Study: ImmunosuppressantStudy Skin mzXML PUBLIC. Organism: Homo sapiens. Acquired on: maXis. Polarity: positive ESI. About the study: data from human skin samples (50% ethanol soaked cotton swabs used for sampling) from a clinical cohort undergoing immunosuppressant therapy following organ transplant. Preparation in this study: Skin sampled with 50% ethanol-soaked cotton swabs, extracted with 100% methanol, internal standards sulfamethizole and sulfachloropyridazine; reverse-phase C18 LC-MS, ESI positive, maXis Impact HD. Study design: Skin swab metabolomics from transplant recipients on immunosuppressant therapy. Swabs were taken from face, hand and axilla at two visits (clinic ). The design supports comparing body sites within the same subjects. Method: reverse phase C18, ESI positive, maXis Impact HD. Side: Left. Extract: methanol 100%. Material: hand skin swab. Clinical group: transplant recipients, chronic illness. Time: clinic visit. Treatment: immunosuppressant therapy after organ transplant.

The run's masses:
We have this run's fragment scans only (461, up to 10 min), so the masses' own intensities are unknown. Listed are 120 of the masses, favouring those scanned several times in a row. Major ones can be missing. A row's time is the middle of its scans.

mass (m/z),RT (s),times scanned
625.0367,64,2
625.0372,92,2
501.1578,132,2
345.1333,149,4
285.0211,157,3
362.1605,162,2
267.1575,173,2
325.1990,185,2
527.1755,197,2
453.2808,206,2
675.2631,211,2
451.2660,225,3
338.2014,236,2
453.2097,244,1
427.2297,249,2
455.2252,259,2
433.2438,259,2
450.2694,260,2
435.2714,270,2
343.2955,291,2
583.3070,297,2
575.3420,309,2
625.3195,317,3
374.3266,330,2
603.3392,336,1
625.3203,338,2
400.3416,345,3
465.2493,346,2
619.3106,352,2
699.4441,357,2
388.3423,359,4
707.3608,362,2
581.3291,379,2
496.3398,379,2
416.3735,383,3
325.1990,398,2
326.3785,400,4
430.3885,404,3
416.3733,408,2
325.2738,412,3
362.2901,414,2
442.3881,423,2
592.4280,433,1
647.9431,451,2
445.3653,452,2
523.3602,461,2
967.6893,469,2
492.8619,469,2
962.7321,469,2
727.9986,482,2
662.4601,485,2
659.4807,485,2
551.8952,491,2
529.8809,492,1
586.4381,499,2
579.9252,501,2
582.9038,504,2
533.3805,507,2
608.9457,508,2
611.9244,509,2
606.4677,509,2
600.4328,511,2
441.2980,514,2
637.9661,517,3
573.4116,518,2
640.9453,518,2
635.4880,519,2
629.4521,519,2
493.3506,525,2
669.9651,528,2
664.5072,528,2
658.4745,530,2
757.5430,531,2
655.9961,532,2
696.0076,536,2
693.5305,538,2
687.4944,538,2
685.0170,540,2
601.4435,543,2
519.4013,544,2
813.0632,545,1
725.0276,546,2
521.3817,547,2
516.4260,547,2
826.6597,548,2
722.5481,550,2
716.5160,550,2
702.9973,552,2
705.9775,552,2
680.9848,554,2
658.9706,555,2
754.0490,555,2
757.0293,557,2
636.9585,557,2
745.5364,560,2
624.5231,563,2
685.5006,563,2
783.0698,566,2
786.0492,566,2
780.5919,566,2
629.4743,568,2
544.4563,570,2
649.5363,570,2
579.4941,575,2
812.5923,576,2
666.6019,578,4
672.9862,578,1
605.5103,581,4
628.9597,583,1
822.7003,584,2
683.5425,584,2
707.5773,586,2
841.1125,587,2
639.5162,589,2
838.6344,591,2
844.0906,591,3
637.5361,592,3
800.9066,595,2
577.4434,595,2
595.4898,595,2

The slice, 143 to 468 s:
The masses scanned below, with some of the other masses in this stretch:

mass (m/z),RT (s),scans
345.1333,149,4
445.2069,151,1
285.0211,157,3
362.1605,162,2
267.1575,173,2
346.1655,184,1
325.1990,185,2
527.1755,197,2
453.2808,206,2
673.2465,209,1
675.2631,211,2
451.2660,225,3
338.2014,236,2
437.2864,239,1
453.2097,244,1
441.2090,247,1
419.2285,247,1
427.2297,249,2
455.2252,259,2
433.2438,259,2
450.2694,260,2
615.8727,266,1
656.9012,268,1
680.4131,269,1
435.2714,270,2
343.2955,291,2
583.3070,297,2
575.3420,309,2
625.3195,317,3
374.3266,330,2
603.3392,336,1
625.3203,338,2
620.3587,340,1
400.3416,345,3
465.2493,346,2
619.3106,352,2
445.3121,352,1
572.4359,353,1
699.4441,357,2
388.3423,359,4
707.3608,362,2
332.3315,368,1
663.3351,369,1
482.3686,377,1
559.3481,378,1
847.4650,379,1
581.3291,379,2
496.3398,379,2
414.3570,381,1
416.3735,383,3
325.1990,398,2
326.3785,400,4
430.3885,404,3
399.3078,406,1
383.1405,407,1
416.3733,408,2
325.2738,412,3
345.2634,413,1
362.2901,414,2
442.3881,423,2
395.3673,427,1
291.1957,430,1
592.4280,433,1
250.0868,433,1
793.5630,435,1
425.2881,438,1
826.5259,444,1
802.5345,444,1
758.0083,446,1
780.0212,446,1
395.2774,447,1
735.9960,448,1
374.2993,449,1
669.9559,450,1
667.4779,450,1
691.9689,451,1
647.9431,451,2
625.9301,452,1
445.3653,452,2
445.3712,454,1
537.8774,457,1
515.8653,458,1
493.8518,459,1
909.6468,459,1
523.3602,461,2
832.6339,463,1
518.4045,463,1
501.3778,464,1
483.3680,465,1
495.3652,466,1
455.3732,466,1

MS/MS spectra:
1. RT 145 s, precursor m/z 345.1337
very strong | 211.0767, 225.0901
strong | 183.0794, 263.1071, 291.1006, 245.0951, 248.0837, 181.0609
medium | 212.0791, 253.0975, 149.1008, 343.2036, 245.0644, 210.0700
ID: C19H21O6+; most likely C19H20O6 as [M+H]+. No structure assigned. Estimated probability 0.80.
Ranked candidates for C19H20O6 [M+H]+: Carpinontriol A, O=C1CC(O)C(O)Cc2ccc(O)c(c2)-c2cc(ccc2O)CC1O, p=0.10; Apteniol f, COc1cc(CCC(=O)O)ccc1Oc1ccccc1CCC(=O)O, p=0.08; COc1ccc(CCC(=O)O)cc1-c1cc(CCC(=O)O)ccc1O, p=0.05; O=C1CC(O)Cc2ccc(O)c(c2)-c2cc(ccc2O)CC(O)C1O, p=0.05; none of these, p=0.72

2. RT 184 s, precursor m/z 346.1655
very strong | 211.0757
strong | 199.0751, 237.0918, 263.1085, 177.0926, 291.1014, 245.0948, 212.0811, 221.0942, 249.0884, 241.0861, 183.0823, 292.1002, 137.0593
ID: C19H24NO5+; most likely C19H20O5 as [M+NH4]+. No structure assigned.

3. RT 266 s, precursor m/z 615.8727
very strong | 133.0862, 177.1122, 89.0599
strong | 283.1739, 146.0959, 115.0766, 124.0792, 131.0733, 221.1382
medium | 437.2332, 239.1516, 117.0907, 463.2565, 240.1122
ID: Fragments with one fitting formula: 146.0959 C10H12N+, 133.0862 C6H13O3+, 89.0599 C4H9O2+.

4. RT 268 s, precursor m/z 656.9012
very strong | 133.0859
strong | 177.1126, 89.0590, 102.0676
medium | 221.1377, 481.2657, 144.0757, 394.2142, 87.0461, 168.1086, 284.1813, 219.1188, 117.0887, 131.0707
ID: Fragments with one fitting formula: 131.0707 C6H11O3+, 89.0590 C4H9O2+.

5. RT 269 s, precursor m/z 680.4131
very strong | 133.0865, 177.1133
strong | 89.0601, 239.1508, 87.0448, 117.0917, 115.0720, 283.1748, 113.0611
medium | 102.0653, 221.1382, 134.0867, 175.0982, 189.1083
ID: Fragments with one fitting formula: 133.0865 C6H13O3+, 117.0917 C6H13O2+, 102.0653 C3H8N3O+, 89.0601 C4H9O2+, 87.0448 C4H7O2+.

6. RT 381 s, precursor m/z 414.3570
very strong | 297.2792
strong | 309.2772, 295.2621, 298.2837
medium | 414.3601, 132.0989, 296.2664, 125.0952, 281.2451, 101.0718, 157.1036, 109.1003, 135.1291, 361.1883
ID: The ion is C24H48NO4+. Estimated probability 0.91.

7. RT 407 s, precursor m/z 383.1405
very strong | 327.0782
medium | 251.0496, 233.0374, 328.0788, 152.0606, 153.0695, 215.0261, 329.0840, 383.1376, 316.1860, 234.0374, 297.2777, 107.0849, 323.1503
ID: Assigned product ions: 327.0782 C18H16O4P+, 153.0695 C12H9+, 107.0849 C8H11+. C22H24O4P+; most likely C22H23O4P as [M+H]+. No structure assigned. Estimated probability 0.95.
Ranked candidates for C22H23O4P [M+H]+: (2-tert-butylphenyl) diphenyl phosphate, CC(C)(C)c1ccccc1OP(=O)(Oc1ccccc1)Oc1ccccc1, p=0.33; (4-tert-butylphenyl) diphenyl phosphate, CC(C)(C)c1ccc(OP(=O)(Oc2ccccc2)Oc2ccccc2)cc1, p=0.14; (4-butan-2-ylphenyl) diphenyl phosphate, CCC(C)c1ccc(OP(=O)(Oc2ccccc2)Oc2ccccc2)cc1, p=0.06; bis(2-ethylphenyl) phenyl phosphate, CCc1ccccc1OP(=O)(Oc1ccccc1)Oc1ccccc1CC, p=0.03; none of these, p=0.44

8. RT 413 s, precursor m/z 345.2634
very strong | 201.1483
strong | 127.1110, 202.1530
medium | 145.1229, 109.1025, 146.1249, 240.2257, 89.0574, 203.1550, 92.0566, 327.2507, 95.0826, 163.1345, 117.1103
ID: The ion is C19H37O5+. This ion alone may not settle the call. Estimated probability 0.96.

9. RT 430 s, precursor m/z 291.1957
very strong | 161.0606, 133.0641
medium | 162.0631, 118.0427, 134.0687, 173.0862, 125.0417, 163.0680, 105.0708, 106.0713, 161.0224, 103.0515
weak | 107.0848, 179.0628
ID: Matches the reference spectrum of Octinoxate. Formula C18H26O3, ion [M+H]+, structure CCCCC(CC)COC(=O)C=Cc1ccc(OC)cc1.

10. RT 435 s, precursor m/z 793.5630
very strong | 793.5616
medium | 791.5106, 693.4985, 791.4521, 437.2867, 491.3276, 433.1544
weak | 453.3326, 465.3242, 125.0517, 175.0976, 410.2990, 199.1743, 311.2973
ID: Tentative composition C40H82NaO13+. This ion alone may not settle the call.

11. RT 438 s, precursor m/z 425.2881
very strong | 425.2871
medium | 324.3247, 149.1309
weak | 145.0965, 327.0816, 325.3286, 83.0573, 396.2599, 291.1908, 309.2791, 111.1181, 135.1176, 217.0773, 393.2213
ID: Fragments with one fitting formula: 145.0965 C6H13N2O2+, 135.1176 C10H15+.

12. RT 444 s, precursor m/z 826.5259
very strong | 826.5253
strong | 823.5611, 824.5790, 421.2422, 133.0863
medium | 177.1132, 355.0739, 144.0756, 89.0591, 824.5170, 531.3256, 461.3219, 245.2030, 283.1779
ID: Fragments with one fitting formula: 133.0863 C6H13O3+, 89.0591 C4H9O2+.

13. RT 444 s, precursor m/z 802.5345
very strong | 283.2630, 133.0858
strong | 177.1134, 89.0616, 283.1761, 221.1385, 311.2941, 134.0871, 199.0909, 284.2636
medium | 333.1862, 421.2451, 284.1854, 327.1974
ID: Unknown.

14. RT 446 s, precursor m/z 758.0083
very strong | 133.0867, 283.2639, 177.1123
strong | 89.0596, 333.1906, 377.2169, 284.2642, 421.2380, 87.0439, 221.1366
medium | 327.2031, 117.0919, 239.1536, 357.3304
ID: Fragments with one fitting formula: 133.0867 C6H13O3+, 117.0919 C6H13O2+, 89.0596 C4H9O2+, 87.0439 C4H7O2+.

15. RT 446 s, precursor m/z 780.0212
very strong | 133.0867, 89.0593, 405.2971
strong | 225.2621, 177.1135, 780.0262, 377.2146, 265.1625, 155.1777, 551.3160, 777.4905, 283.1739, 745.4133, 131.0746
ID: Fragments with one fitting formula: 133.0867 C6H13O3+, 89.0593 C4H9O2+.

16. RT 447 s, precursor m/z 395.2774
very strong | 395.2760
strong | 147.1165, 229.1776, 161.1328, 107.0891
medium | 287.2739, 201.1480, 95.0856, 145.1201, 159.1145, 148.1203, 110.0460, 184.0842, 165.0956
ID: Fragments with one fitting formula: 161.1328 C12H17+, 147.1165 C11H15+, 95.0856 C7H11+.

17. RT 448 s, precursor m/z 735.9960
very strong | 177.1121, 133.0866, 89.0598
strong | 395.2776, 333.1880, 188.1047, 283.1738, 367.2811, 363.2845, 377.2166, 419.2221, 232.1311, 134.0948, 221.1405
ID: Fragments with one fitting formula: 133.0866 C6H13O3+, 89.0598 C4H9O2+.

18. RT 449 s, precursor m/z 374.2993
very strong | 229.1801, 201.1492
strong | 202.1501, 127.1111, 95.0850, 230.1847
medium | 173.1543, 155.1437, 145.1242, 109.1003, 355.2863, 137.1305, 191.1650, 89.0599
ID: Fragments with one fitting formula: 173.1543 C10H21O2+, 155.1437 C10H19O+, 95.0850 C7H11+, 89.0599 C4H9O2+.

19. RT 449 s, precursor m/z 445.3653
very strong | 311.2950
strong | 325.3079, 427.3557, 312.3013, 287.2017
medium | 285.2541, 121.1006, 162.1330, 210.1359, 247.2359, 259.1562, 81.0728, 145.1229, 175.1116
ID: Losses from the precursor: H2O to 427.3557. Tentative composition C29H49O3+. This scan alone may not settle the call. Estimated probability 0.78.

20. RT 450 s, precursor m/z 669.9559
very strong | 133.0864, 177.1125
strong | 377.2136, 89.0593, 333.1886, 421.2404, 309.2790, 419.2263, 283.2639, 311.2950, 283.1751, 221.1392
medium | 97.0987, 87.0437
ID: Fragments with one fitting formula: 133.0864 C6H13O3+, 89.0593 C4H9O2+, 87.0437 C4H7O2+.

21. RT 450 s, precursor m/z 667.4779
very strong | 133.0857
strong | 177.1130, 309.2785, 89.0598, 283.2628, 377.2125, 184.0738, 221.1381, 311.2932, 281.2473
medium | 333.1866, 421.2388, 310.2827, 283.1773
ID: Fragments with one fitting formula: 89.0598 C4H9O2+.

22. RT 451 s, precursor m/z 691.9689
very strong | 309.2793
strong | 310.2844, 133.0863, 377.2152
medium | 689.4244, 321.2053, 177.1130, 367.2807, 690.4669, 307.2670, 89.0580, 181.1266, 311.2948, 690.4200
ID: Fragments with one fitting formula: 133.0863 C6H13O3+.

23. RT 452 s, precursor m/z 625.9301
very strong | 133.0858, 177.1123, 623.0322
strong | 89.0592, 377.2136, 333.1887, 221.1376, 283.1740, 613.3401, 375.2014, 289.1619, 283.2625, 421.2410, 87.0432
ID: Fragments with one fitting formula: 89.0592 C4H9O2+, 87.0432 C4H7O2+.

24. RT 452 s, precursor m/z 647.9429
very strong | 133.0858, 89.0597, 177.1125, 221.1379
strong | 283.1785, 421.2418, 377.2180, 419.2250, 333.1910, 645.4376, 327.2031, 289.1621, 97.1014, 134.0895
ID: Fragments with one fitting formula: 97.1014 C7H13+, 89.0597 C4H9O2+.

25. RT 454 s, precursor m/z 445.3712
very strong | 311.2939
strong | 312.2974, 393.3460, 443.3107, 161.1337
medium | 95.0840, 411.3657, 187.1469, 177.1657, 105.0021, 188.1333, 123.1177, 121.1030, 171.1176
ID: Fragments with one fitting formula: 171.1176 C13H15+, 123.1177 C9H15+.

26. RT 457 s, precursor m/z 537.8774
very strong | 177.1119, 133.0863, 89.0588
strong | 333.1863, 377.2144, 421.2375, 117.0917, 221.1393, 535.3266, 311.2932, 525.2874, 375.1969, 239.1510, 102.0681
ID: Fragments with one fitting formula: 133.0863 C6H13O3+, 117.0917 C6H13O2+, 89.0588 C4H9O2+.

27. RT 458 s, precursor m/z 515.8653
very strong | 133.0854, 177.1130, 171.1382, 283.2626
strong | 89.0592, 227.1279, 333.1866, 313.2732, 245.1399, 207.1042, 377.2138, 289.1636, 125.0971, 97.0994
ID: Fragments with one fitting formula: 125.0971 C8H13O+, 89.0592 C4H9O2+.

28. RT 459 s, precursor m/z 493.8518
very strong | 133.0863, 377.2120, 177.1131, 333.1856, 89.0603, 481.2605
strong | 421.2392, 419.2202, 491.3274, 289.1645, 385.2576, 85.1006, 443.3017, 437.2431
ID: Fragments with one fitting formula: 133.0863 C6H13O3+, 89.0603 C4H9O2+, 85.1006 C6H13+.

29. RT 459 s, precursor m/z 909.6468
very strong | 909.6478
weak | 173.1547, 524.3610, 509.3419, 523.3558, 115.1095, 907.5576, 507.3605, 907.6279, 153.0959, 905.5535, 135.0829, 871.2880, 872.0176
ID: Tentative composition C46H94NaO15+. This ion alone may not settle the call.

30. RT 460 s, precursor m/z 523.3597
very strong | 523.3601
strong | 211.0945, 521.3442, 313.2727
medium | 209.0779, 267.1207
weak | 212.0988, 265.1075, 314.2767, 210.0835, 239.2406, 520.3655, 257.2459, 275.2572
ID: Tentative composition C28H52NaO7+.

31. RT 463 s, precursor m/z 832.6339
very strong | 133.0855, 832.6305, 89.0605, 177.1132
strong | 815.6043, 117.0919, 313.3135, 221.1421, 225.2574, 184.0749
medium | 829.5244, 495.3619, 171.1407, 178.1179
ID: Losses from the precursor: NH3 to 815.6043. Tentative composition C42H90NO14+. Estimated probability 0.71.

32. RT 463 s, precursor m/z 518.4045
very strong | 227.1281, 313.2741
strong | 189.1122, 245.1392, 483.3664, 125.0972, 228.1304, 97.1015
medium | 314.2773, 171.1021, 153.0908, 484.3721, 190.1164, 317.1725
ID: Losses from the precursor: H2O + NH3 to 483.3664. Tentative composition C28H56NO7+.

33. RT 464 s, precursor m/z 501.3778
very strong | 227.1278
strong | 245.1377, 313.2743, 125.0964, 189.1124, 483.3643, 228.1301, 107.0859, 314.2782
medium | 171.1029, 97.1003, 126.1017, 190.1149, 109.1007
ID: Fragments: 313.2743 C19H37O3+, 245.1377 C12H21O5+, 227.1278 C12H19O4+, 189.1124 C9H17O4+, 125.0964 C8H13O+, 107.0859 C8H11+. Tentative composition C28H53O7+.

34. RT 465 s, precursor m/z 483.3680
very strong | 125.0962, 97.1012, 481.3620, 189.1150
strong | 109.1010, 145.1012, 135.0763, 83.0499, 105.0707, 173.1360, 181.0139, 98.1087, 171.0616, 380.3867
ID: Fragments with one fitting formula: 145.1012 C11H13+, 109.1010 C8H13+, 105.0707 C8H9+, 97.1012 C7H13+, 83.0499 C5H7O+.

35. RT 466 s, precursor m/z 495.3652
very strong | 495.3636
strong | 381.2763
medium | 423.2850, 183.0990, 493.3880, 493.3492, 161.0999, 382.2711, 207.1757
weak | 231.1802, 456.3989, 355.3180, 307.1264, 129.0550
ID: The ion is C27H52NaO6+. This ion alone may not settle the call.

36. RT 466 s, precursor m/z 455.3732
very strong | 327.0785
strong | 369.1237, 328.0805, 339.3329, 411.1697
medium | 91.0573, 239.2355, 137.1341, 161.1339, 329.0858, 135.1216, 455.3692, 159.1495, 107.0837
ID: Not annotated.

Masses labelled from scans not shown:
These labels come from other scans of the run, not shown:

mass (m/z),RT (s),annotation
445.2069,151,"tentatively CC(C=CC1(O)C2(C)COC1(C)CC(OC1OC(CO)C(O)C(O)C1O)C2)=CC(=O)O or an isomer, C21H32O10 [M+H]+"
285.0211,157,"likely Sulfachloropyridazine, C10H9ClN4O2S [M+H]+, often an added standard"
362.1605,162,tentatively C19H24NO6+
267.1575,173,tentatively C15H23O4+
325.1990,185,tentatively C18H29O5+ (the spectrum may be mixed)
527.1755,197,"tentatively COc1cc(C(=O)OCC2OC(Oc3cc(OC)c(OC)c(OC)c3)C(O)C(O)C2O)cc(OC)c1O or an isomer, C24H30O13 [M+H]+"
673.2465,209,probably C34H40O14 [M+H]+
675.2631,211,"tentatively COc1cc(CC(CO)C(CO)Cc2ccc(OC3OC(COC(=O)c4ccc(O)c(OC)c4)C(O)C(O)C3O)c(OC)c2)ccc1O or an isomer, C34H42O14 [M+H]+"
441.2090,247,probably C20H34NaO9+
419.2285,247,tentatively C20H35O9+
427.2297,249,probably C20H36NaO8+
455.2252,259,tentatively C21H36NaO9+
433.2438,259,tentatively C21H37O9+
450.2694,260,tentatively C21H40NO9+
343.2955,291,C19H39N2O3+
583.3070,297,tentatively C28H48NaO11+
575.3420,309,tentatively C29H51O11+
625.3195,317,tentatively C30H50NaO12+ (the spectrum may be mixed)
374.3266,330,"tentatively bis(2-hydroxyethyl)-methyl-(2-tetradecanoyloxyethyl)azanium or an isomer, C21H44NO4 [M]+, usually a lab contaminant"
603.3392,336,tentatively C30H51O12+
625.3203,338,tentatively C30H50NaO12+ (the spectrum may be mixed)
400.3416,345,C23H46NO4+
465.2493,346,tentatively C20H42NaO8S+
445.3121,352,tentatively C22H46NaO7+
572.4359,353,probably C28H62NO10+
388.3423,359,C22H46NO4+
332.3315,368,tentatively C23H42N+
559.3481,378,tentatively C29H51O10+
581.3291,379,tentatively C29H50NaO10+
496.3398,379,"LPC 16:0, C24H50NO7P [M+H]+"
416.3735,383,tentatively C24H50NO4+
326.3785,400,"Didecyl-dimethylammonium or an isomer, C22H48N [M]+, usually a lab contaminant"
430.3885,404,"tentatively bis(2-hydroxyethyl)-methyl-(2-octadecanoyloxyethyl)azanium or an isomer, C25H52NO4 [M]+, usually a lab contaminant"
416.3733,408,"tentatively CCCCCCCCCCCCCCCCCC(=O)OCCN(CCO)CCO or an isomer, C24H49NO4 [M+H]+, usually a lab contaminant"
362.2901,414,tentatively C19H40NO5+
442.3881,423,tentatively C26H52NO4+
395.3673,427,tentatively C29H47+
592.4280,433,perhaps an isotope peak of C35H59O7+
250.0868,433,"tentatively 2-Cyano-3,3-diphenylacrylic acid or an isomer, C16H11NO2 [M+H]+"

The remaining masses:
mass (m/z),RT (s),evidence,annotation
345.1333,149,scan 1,probably C19H20O6 [M+H]+
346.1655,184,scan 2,probably C19H20O5 [M+NH4]+
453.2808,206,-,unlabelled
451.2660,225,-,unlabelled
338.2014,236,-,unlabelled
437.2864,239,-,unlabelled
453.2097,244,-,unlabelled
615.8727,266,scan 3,unlabelled
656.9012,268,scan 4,unlabelled
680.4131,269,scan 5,unlabelled
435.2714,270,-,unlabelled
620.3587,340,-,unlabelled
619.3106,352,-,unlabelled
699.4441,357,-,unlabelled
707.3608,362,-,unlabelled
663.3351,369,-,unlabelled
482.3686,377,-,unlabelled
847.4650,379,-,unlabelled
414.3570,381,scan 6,C24H48NO4+
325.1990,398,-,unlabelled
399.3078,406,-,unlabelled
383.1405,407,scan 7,probably C22H23O4P [M+H]+
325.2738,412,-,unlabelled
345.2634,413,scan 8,probably C19H37O5+
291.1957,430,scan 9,"putatively Octinoxate, C18H26O3 [M+H]+, usually a lab contaminant"
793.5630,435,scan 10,tentatively C40H82NaO13+
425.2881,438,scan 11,unlabelled
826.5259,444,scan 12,unlabelled
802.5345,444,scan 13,unlabelled
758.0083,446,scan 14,unlabelled
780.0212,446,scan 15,unlabelled
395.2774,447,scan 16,unlabelled
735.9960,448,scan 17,unlabelled
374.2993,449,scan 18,unlabelled
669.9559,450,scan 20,unlabelled
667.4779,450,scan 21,unlabelled
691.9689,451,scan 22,unlabelled
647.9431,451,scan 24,unlabelled
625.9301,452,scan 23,unlabelled
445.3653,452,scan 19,tentatively C29H49O3+
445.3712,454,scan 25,unlabelled
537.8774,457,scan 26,unlabelled
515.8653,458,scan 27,unlabelled
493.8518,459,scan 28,unlabelled
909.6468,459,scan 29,tentatively C46H94NaO15+
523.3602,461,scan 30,tentatively C28H52NaO7+
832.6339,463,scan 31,tentatively C42H90NO14+
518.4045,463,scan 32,tentatively C28H56NO7+
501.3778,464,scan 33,tentatively C28H53O7+
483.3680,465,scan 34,unlabelled
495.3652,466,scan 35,probably C27H52NaO6+
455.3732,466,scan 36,unlabelled